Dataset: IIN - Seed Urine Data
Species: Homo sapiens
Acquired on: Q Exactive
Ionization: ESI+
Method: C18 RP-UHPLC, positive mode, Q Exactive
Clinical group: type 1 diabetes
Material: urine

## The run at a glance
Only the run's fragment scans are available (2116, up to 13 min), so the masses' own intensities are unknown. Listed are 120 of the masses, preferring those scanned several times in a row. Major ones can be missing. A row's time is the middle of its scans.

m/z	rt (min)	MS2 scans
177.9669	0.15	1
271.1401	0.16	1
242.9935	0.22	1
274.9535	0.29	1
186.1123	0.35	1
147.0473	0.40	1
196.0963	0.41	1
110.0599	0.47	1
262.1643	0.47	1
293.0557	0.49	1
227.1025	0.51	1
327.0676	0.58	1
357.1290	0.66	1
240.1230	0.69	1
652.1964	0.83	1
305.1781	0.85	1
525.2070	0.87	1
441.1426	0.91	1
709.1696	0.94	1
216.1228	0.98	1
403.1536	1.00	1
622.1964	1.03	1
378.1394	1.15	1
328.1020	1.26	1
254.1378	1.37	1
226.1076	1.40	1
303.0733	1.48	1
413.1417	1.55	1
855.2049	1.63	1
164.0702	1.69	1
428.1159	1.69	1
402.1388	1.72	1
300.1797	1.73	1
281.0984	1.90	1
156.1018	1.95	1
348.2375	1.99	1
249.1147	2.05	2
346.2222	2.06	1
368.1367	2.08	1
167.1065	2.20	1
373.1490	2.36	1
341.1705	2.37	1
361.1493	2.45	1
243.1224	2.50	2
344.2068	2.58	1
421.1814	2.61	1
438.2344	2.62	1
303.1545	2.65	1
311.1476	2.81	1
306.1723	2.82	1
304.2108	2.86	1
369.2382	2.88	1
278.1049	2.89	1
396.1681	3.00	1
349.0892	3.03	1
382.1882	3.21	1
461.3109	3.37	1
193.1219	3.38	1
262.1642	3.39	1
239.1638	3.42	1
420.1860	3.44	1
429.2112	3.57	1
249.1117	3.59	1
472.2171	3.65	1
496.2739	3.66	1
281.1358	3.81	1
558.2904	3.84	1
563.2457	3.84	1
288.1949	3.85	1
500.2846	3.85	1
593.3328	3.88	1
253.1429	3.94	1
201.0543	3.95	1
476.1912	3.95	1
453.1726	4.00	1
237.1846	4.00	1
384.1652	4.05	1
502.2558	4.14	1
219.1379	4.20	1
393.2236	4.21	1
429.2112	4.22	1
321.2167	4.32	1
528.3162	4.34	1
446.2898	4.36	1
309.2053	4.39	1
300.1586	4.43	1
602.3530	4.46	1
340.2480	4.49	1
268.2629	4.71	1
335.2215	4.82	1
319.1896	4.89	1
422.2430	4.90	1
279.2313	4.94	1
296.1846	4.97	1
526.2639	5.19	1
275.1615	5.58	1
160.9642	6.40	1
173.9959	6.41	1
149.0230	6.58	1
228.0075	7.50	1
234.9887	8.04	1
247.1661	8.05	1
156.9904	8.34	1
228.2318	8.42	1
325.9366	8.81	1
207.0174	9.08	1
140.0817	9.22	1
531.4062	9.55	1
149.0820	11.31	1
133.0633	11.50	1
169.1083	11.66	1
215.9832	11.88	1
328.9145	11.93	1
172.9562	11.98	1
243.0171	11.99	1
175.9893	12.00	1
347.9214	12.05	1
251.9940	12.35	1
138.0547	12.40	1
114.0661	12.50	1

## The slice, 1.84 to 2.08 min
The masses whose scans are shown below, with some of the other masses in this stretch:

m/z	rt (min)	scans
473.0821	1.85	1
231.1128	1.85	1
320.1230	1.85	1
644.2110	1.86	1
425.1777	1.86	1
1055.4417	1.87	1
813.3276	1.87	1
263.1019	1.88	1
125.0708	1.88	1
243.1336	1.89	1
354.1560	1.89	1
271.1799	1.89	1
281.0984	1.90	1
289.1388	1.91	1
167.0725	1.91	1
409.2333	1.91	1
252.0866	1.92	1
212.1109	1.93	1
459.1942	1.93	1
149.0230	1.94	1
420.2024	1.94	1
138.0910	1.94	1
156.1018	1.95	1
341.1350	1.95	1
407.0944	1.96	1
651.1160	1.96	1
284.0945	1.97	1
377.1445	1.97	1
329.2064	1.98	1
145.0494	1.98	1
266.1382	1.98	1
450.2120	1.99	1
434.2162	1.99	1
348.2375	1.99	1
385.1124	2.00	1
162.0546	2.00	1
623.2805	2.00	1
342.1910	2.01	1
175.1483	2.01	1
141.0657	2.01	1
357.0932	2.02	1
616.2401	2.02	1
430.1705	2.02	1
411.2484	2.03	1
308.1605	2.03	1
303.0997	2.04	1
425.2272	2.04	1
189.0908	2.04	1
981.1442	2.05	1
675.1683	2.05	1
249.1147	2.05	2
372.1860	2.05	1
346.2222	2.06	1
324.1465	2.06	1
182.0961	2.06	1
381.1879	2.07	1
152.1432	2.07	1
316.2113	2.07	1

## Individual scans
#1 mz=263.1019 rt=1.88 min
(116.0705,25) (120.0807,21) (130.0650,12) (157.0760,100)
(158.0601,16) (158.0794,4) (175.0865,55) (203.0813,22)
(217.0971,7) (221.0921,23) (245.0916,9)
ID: Ion C13H15N2O4+, likely [M+H]+ of C13H14N2O4; structure open. Estimated probability 0.99. Likely class: Indoles and derivatives.
Structure candidates for C13H14N2O4 [M+H]+, most likely first:
CC(=O)N1C(C(=O)O)CC2(O)c3ccccc3NC12 (0.40)
2-acetamido-3-(2-oxo-1,3-dihydroindol-3-yl)propanoic acid, CC(=O)NC(CC1C(=O)Nc2ccccc21)C(=O)O (0.16)
something else (0.44)
Peak formulas, by exact mass:
116.0705 = C5H10NO2+ loss of C8H5NO2
120.0807 = C8H10N+ loss of C5H5NO4
130.0650 = C9H8N+ loss of C4H7NO4
157.0760 = C10H9N2+ loss of C3H6O4
158.0601 = C10H8NO+ loss of C3H7NO3
175.0865 = C10H11N2O+ loss of C3H4O3
203.0813 = C11H11N2O2+ loss of C2H4O2
217.0971 = C12H13N2O2+ loss of CH2O2
221.0921 = C11H13N2O3+ loss of C2H2O
245.0916 = C13H13N2O3+ loss of H2O

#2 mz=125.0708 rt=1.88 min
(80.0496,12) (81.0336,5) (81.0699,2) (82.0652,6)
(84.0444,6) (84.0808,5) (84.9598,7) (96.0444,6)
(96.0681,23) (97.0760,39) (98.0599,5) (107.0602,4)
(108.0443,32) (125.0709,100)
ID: Ion C6H9N2O+, likely [M+H]+ of C6H8N2O; structure open. Estimated probability 0.83.
Peak formulas, by exact mass:
80.0496 = C5H6N+ loss of CH3NO
81.0336 = C5H5O+ loss of CH4N2
82.0652 = C5H8N+ loss of HNCO
84.0444 = C4H6NO+ loss of C2H3N
96.0444 = C5H6NO+ loss of CH3N
97.0760 = C5H9N2+ loss of CO
98.0599 = C5H8NO+ loss of HCN
107.0602 = C6H7N2+ loss of H2O
108.0443 = C6H6NO+ loss of NH3
125.0709 = C6H9N2O+ precursor

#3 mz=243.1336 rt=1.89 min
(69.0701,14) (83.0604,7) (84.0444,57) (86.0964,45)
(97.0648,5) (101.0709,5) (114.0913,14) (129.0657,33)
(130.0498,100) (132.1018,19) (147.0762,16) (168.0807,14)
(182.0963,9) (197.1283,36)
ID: Ion formula C11H19N2O4+; adduct and structure open. Estimated probability 1.00. Likely class: Carboxylic acids and derivatives.
Peak formulas, by exact mass:
69.0701 = C5H9+ loss of C6H10N2O4
83.0604 = C4H7N2+ loss of C7H12O4
84.0444 = C4H6NO+ loss of C7H13NO3
86.0964 = C5H12N+ loss of C6H7NO4
97.0648 = C6H9O+ loss of C5H10N2O3
101.0709 = C4H9N2O+ loss of C7H10O3
114.0913 = C6H12NO+ loss of C5H7NO3
129.0657 = C5H9N2O2+ loss of C6H10O2
130.0498 = C5H8NO3+ loss of C6H11NO
132.1018 = C6H14NO2+ loss of C5H5NO2
147.0762 = C5H11N2O3+ loss of C6H8O
197.1283 = C10H17N2O2+ loss of CH2O2

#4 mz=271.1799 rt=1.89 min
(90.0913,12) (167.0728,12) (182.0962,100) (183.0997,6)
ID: Ion formula C17H23N2O+; adduct and structure open. Estimated probability 1.00. Likely class: Benzene and substituted derivatives.
Peak formulas, by exact mass:
90.0913 = C4H12NO+ loss of C13H11N
167.0728 = C12H9N+•
182.0962 = C13H12N+ loss of C4H11NO

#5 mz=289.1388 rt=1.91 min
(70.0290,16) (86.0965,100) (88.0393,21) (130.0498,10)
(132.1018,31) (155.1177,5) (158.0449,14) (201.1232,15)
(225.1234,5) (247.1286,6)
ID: Ion C12H21N2O6+, likely [M+H]+ of C12H20N2O6; structure open. Estimated probability 1.00. Likely class: Carboxylic acids and derivatives.
Peak formulas, by exact mass:
70.0290 = C3H4NO+
86.0965 = C5H12N+
88.0393 = C3H6NO2+
130.0498 = C5H8NO3+ loss of C7H13NO3
132.1018 = C6H14NO2+ loss of C6H7NO4
155.1177 = C8H15N2O+ loss of C4H6O5
158.0449 = C6H8NO4+ loss of C6H13NO2
201.1232 = C9H17N2O3+ loss of C3H4O3
225.1234 = C11H17N2O3+ loss of CH2O2 + H2O
247.1286 = C10H19N2O5+ loss of C2H2O

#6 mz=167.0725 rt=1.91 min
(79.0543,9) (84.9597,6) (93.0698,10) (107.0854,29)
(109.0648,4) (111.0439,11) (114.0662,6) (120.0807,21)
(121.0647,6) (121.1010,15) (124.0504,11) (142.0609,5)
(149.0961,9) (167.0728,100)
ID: No formula scored well. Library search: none.

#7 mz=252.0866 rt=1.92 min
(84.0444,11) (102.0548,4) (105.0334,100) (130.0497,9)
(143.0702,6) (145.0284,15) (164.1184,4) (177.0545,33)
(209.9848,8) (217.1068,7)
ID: Level 3: C12H13NO5 | [M+H]+ | 2-(phenylcarbonylamino)pentanedioic acid or isomer | O=C(O)CCC(NC(=O)c1ccccc1)C(=O)O. Belongs to Organic acids and derivatives / Carboxylic acids and derivatives.
Peak formulas, by exact mass:
84.0444 = C4H6NO+ loss of C8H8O4
102.0548 = C4H8NO2+ loss of C8H6O3
105.0334 = C7H5O+ loss of C5H9NO4
130.0497 = C5H8NO3+ loss of C7H6O2

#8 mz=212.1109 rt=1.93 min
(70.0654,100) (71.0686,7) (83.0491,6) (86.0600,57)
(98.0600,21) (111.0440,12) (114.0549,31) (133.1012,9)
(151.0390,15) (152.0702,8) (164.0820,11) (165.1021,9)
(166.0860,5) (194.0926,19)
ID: Ion C10H15N2O3+, likely [M+H]+ of C10H14N2O3; structure open. Estimated probability 0.85. Likely class: Carboxylic acids and derivatives. The selected precursor is its M+1 isotope peak.

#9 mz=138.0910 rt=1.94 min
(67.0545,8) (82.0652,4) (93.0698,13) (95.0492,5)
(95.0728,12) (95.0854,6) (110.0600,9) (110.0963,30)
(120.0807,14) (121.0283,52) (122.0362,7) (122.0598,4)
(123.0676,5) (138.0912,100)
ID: Ion formula C8H12NO+; adduct and structure open. May be an in-source fragment. Estimated probability 1.00.
Peak formulas, by exact mass:
67.0545 = C5H7+ loss of C3H5NO
82.0652 = C5H8N+ loss of C3H4O
93.0698 = C7H9+ loss of CH3NO
95.0492 = C6H7O+ loss of C2H5N
95.0854 = C7H11+ loss of HNCO
110.0600 = C6H8NO+ loss of C2H4
110.0963 = C7H12N+ loss of CO
120.0807 = C8H10N+ loss of H2O
122.0598 = C7H8NO+ loss of CH4
123.0676 = C7H9NO+•
138.0912 = C8H12NO+ precursor

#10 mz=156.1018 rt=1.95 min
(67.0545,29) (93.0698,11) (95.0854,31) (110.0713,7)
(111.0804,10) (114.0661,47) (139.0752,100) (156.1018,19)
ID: Ion formula C8H14NO2+; adduct and structure open. Estimated probability 0.99.
Peak formulas, by exact mass:
67.0545 = C5H7+ loss of C3H7NO2
93.0698 = C7H9+ loss of CH5NO2
95.0854 = C7H11+ loss of CH3NO2
111.0804 = C7H11O+ loss of CH3NO
139.0752 = C8H11O2+ loss of NH3
156.1018 = C8H14NO2+ precursor

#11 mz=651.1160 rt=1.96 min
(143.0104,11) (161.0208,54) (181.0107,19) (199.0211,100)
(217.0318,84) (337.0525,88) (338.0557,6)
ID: Ion formula C26H28NaO18+; adduct and structure open. Estimated probability 0.99. Likely class: Organooxygen compounds.
Peak formulas, by exact mass:
143.0104 = C7H4NaO2+
161.0208 = C7H6NaO3+
181.0107 = C6H6NaO5+
199.0211 = C6H8NaO6+
217.0318 = C6H10NaO7+
337.0525 = C13H14NaO9+

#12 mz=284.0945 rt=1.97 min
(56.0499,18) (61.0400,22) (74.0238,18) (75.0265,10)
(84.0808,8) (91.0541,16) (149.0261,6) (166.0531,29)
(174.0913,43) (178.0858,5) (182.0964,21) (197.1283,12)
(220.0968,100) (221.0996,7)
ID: Ion C13H18NO4S+, likely [M+H]+ of C13H17NO4S; structure open. Estimated probability 0.97. Likely class: Carboxylic acids and derivatives.
Structure candidates for C13H17NO4S [M+H]+, most likely first:
4-methylsulfinyl-2-[(2-phenylacetyl)amino]butanoic acid, CS(=O)CCC(NC(=O)Cc1ccccc1)C(=O)O (in silico) (0.22)
something else (0.78)
Peak formulas, by exact mass:
56.0499 = C3H6N+
74.0238 = C2H4NO2+
75.0265 = C3H7S+
84.0808 = C5H10N+
91.0541 = C7H7+ loss of C6H11NO4S
149.0261 = C5H9O3S+ loss of C8H9NO
166.0531 = C5H12NO3S+ loss of C8H6O
174.0913 = C11H12NO+ loss of C2H6O3S
178.0858 = C10H12NO2+ loss of C3H6O2S
182.0964 = C13H12N+
220.0968 = C12H14NO3+ loss of CH4OS

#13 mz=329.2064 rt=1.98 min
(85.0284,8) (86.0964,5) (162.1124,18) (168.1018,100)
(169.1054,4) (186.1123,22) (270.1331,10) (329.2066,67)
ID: Ion C16H29N2O5+, likely [M+H]+ of C16H28N2O5; structure open. Estimated probability 0.82.
Structure candidates for C16H28N2O5 [M+H]+, most likely first:
C[N+](C)(C)CC(CC(=O)[O-])OC(=O)CCC(=O)N1CCCCC1 (in silico) (0.18)
something else (0.82)
Peak formulas, by exact mass:
85.0284 = C4H5O2+
86.0964 = C5H12N+
162.1124 = C7H16NO3+ loss of C9H13NO2
168.1018 = C9H14NO2+ loss of C7H15NO3
186.1123 = C9H16NO3+ loss of C7H13NO2
270.1331 = C13H20NO5+ loss of C3H9N
329.2066 = C16H29N2O5+ precursor

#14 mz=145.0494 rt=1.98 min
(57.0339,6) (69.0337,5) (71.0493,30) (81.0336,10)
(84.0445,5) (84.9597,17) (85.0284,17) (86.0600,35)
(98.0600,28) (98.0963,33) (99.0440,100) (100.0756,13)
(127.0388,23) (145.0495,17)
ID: Ion formula C6H9O4+; adduct and structure open. Estimated probability 1.00.
Peak formulas, by exact mass:
57.0339 = C3H5O+ loss of C3H4O3
69.0337 = C4H5O+ loss of C2H4O3
71.0493 = C4H7O+ loss of C2H2O3
81.0336 = C5H5O+ loss of CH2O2 + H2O
85.0284 = C4H5O2+ loss of C2H4O2
99.0440 = C5H7O2+ loss of CH2O2
127.0388 = C6H7O3+ loss of H2O
145.0495 = C6H9O4+ precursor

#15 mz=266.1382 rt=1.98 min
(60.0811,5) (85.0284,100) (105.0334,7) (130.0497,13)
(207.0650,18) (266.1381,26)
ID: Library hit: Benzoyl-carnitine; C14H20NO4; [M]+; OC(=O)CC(C[N+](C)(C)C)OC(=O)c1ccccc1. Class: Benzenoids > Benzene and substituted derivatives.
Peak formulas, by exact mass:
60.0811 = C3H10N+ protonated trimethylamine
85.0284 = C4H5O2+ acylcarnitine marker
105.0334 = C7H5O+ benzoyl
207.0650 = C11H11O4+ loss of C3H9N
266.1381 = C14H20NO4+ precursor

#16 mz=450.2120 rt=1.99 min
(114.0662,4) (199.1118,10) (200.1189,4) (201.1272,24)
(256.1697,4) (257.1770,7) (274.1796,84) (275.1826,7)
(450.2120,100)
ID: Ion C23H32NO8+, likely [M+H]+ of C23H31NO8; structure open. Estimated probability 0.82.
Structure candidates for C23H31NO8 [M+H]+, most likely first:
C[N+]1([O-])CCC23CCCCC2C1Cc1ccc(OC2OC(C(=O)O)C(O)C(O)C2O)cc13 (in silico) (0.11)
CN1CCC23CCCCC2C1C(O)c1ccc(OC2OC(C(=O)O)C(O)C(O)C2O)cc13 (0.11)
something else (0.78)
Peak formulas, by exact mass:
199.1118 = C14H15O+
201.1272 = C14H17O+
256.1697 = C17H22NO+ loss of C6H10O7
274.1796 = C17H24NO2+ loss of C6H8O6
450.2120 = C23H32NO8+ precursor

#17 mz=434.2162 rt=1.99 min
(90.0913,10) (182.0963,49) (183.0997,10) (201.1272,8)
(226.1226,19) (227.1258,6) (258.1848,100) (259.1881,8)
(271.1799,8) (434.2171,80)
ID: Tentatively dextrorphan O-glucuronide, CN1CCC23CCCCC2C1Cc1ccc(OC2OC(C(=O)O)C(O)C(O)C2O)cc13 or a related isomer (C23H31NO7, [M+H]+). Estimated probability 0.66.
Peak formulas, by exact mass:
90.0913 = C4H12NO+
182.0963 = C13H12N+
201.1272 = C14H17O+
226.1226 = C15H16NO+
258.1848 = C17H24NO+ loss of C6H8O6
434.2171 = C23H32NO7+ precursor

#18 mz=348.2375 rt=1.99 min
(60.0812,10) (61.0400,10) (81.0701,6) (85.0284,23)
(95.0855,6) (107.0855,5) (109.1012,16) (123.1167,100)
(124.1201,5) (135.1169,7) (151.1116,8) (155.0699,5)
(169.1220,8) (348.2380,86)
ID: Best ion formula, uncertain: C17H34NO6+. This ion alone may not settle the call. Estimated probability 0.88.
Peak formulas, by exact mass:
60.0812 = C3H10N+
81.0701 = C6H9+
85.0284 = C4H5O2+
95.0855 = C7H11+
107.0855 = C8H11+
109.1012 = C8H13+
123.1167 = C9H15+
135.1169 = C10H15+
151.1116 = C10H15O+
155.0699 = C8H11O3+
169.1220 = C10H17O2+ loss of C7H17NO4
348.2380 = C17H34NO6+ precursor

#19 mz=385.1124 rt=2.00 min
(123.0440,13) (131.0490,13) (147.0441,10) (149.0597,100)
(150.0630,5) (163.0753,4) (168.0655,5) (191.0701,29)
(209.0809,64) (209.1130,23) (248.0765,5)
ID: Ion formula C17H21O10+; adduct and structure open. Estimated probability 0.99.
Peak formulas, by exact mass:
123.0440 = C7H7O2+
131.0490 = C9H7O+
147.0441 = C9H7O2+
149.0597 = C9H9O2+
163.0753 = C10H11O2+
191.0701 = C11H11O3+ loss of C6H10O7
209.0809 = C11H13O4+ loss of C6H8O6

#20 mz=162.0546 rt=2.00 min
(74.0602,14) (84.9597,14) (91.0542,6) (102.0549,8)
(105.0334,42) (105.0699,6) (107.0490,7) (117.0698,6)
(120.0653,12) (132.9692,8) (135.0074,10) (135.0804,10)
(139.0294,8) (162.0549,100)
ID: Best ion formula, uncertain: C9H8NO2+.

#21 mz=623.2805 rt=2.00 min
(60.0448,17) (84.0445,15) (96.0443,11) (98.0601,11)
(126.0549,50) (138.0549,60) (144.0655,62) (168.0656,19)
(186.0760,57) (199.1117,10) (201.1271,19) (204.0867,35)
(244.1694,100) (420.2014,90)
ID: Losses from the precursor: C8H13NO5 to 420.2014. Fragments with one fitting formula: 168.0656 C8H10NO3+, 144.0655 C6H10NO3+, 138.0549 C7H8NO2+, 126.0549 C6H8NO2+, 98.0601 C5H8NO+, 96.0443 C5H6NO+, 84.0445 C4H6NO+, 60.0448 C2H6NO+. Formula candidates: C30H43N2O12+ 0.14. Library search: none.

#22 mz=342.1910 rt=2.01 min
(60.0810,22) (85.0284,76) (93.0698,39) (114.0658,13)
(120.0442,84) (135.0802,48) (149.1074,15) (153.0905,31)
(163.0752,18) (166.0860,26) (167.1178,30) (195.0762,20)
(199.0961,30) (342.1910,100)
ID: acylcarnitine; CAR 10:3;O2; C17H27NO6; [M+H]+.
Peak formulas, by exact mass:
60.0810 = C3H10N+
85.0284 = C4H5O2+
93.0698 = C7H9+
120.0442 = C7H6NO+
135.0802 = C9H11O+
153.0905 = C9H13O2+ loss of C8H15NO4
163.0752 = C10H11O2+ loss of C7H17NO4
166.0860 = C9H12NO2+ loss of C8H16O4
199.0961 = C10H15O4+ loss of C7H13NO2
342.1910 = C17H28NO6+ precursor

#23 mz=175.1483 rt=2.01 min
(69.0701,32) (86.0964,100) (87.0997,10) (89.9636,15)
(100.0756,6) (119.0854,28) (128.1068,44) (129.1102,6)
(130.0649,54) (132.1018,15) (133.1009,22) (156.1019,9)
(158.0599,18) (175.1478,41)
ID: Losses from the precursor: C3H6 to 133.1009, C4H8 to 119.0854. Fragments with one fitting formula: 133.1009 C10H13+, 119.0854 C9H11+, 69.0701 C5H9+. No formula scored well. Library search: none.

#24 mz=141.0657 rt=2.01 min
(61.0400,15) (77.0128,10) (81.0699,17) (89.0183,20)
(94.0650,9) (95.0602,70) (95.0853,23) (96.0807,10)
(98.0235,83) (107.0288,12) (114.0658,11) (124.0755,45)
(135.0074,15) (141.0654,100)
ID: Ion C6H9N2O2+, likely [M+H]+ of C6H8N2O2; structure open. Estimated probability 0.89.
Peak formulas, by exact mass:
77.0128 = C4HN2+
95.0602 = C5H7N2+ loss of CH2O2
98.0235 = C4H4NO2+ loss of C2H5N
141.0654 = C6H9N2O2+ precursor

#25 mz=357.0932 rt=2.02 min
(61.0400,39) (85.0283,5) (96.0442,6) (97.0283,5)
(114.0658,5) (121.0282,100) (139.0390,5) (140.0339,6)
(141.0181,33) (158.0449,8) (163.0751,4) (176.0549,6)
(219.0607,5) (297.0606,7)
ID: Fragments with one fitting formula: 140.0339 C6H6NO3+, 97.0283 C5H5O2+, 85.0283 C4H5O2+. Formula candidates: C14H17N2O9+ 0.35. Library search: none.

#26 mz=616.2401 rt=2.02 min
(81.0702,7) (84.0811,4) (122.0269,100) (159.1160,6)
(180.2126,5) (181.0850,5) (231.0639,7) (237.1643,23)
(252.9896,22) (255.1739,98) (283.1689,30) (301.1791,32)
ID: Ion formula C28H42NO12S+; adduct and structure open. Estimated probability 0.97.
Peak formulas, by exact mass:
81.0702 = C6H9+
84.0811 = C5H10N+
122.0269 = C3H8NO2S+
159.1160 = C12H15+
181.0850 = C10H13O3+
231.0639 = C13H11O4+
237.1643 = C18H21+
252.9896 = C6H7NO8S+•
255.1739 = C18H23O+
283.1689 = C19H23O2+
301.1791 = C19H25O3+

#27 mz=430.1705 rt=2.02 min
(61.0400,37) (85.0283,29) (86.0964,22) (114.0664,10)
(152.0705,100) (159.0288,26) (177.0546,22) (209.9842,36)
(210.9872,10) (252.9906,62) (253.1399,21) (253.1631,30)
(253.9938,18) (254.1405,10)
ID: Best ion formula, uncertain: C19H28NO10+.

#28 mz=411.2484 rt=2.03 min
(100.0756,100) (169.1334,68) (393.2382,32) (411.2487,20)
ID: Best ion formula, uncertain: C21H35N2O6+. Estimated probability 0.53.
Peak formulas, by exact mass:
100.0756 = C5H10NO+
169.1334 = C9H17N2O+
393.2382 = C21H33N2O5+ loss of H2O
411.2487 = C21H35N2O6+ precursor

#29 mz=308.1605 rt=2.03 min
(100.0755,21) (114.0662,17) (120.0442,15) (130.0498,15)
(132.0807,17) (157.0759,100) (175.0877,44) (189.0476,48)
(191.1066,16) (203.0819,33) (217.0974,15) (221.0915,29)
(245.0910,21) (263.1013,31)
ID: Best ion formula, uncertain: C15H22N3O4+. This spectrum alone may not be enough to confirm it. Estimated probability 0.65.
Peak formulas, by exact mass:
100.0755 = C5H10NO+
114.0662 = C4H8N3O+ loss of C11H14O3
120.0442 = C7H6NO+ loss of C8H16N2O3
130.0498 = C5H8NO3+ loss of C10H14N2O
132.0807 = C9H10N+ loss of C6H12N2O4
157.0759 = C10H9N2+ loss of C5H13NO4
191.1066 = C12H15O2+ loss of C3H7N3O2
203.0819 = C11H11N2O2+ loss of C4H11NO2
217.0974 = C12H13N2O2+ loss of C3H9NO2
221.0915 = C11H13N2O3+ loss of C4H9NO
245.0910 = C13H13N2O3+
263.1013 = C13H15N2O4+ loss of C2H7N

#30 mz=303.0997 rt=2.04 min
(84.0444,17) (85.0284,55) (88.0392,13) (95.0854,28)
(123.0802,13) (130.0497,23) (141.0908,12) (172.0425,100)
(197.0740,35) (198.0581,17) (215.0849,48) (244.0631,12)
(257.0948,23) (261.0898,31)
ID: Ion C12H19N2O5S+, likely [M+H]+ of C12H18N2O5S; structure open. Estimated probability 0.88. Likely class: Carboxylic acids and derivatives.
Peak formulas, by exact mass:
84.0444 = C4H6NO+
85.0284 = C4H5O2+
88.0392 = C3H6NO2+
95.0854 = C7H11+
123.0802 = C8H11O+ loss of C4H8N2O4S
130.0497 = C5H8NO3+ loss of C7H11NO2S
141.0908 = C8H13O2+ loss of C4H6N2O3S
172.0425 = C7H10NO2S+ loss of C5H9NO3
197.0740 = C9H13N2OS+ loss of C3H6O4
198.0581 = C9H12NO2S+ loss of C3H7NO3
215.0849 = C9H15N2O2S+ loss of C3H4O3
244.0631 = C10H14NO4S+ loss of C2H5NO
257.0948 = C11H17N2O3S+ loss of CH2O2
261.0898 = C10H17N2O4S+ loss of C2H2O

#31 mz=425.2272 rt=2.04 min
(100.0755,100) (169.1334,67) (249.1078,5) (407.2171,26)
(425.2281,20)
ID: Losses from the precursor: H2O to 407.2171. Formula candidates: C21H33N2O7+ 0.82. If right, neutral C21H32N2O7, [M+H]+. If C21H33N2O7+: assigned ions: 407.2171 C21H31N2O6+, 249.1078 C9H17N2O6+, 169.1334 C9H17N2O+, 100.0755 C5H10NO+. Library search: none.

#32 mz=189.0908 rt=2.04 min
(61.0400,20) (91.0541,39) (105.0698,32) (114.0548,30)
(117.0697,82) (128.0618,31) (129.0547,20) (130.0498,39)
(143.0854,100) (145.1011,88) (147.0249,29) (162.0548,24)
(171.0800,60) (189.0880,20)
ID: Losses from the precursor: H2O to 171.0800, CO2 to 145.1011, CH2O2 to 143.0854. Fragments with one fitting formula: 145.1011 C11H13+, 143.0854 C11H11+, 117.0697 C9H9+, 105.0698 C8H9+, 91.0541 C7H7+. No formula scored well. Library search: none.

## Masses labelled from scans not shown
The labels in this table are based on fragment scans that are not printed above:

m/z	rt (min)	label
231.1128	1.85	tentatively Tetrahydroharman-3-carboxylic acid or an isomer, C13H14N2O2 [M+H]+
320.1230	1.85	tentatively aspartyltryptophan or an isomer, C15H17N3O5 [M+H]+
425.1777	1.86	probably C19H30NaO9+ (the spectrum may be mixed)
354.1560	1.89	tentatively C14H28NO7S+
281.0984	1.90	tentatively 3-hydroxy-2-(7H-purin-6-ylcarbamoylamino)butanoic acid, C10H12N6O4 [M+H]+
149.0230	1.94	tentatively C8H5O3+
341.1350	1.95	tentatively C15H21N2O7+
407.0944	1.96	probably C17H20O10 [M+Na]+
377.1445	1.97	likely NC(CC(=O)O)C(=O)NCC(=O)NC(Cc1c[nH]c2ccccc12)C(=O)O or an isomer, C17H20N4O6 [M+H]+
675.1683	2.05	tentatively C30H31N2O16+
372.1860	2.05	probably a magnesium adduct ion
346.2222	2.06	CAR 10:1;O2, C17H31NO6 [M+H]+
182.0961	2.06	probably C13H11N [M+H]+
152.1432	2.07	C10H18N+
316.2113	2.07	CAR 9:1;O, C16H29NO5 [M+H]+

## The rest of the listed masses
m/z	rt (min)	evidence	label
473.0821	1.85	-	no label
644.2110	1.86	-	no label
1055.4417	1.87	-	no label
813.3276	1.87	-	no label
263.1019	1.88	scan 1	probably C13H14N2O4 [M+H]+
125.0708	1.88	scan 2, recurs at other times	probably C6H8N2O [M+H]+ (perhaps background, or a peak's tail)
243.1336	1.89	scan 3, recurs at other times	C11H19N2O4+ (perhaps background, or a peak's tail)
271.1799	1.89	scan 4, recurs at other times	C17H23N2O+ (perhaps background, or a peak's tail)
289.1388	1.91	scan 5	probably C12H20N2O6 [M+H]+
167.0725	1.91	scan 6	no label
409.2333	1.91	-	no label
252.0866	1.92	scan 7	tentatively 2-(phenylcarbonylamino)pentanedioic acid or an isomer, C12H13NO5 [M+H]+
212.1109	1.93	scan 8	perhaps an isotope peak of C10H15N2O3+
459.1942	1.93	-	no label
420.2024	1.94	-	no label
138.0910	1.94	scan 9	C8H12NO+
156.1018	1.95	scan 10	C8H14NO2+
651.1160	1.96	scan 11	C26H28NaO18+
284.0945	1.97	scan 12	probably C13H17NO4S [M+H]+
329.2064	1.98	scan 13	probably C16H28N2O5 [M+H]+
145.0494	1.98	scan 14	C6H9O4+
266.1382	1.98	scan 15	putatively Benzoyl-carnitine, C14H20NO4 [M]+
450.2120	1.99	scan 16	probably C23H31NO8 [M+H]+
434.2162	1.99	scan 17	tentatively dextrorphan O-glucuronide or an isomer, C23H31NO7 [M+H]+
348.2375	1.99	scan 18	tentatively C17H34NO6+
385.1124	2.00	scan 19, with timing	probably [M+H]+ of the molecule that gives 407.0944 (C17H20O10)
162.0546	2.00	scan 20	tentatively C9H8NO2+
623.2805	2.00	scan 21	no label
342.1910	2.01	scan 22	CAR 10:3;O2, C17H27NO6 [M+H]+
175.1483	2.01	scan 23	no label
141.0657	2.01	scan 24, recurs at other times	probably C6H8N2O2 [M+H]+ (perhaps background, or a peak's tail)
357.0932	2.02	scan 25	no label
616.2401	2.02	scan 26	C28H42NO12S+
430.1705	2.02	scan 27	tentatively C19H28NO10+
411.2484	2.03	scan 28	tentatively C21H35N2O6+
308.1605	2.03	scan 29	tentatively C15H22N3O4+
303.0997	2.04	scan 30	probably C12H18N2O5S [M+H]+
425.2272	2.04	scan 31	no label
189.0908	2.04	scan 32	no label
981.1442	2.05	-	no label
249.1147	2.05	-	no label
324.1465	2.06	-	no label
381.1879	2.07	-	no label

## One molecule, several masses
- At 1.96 min, 2 masses probably come from one molecule, C17H20O10: 407.0944 [M+Na]+ and 385.1124 [M+H]+.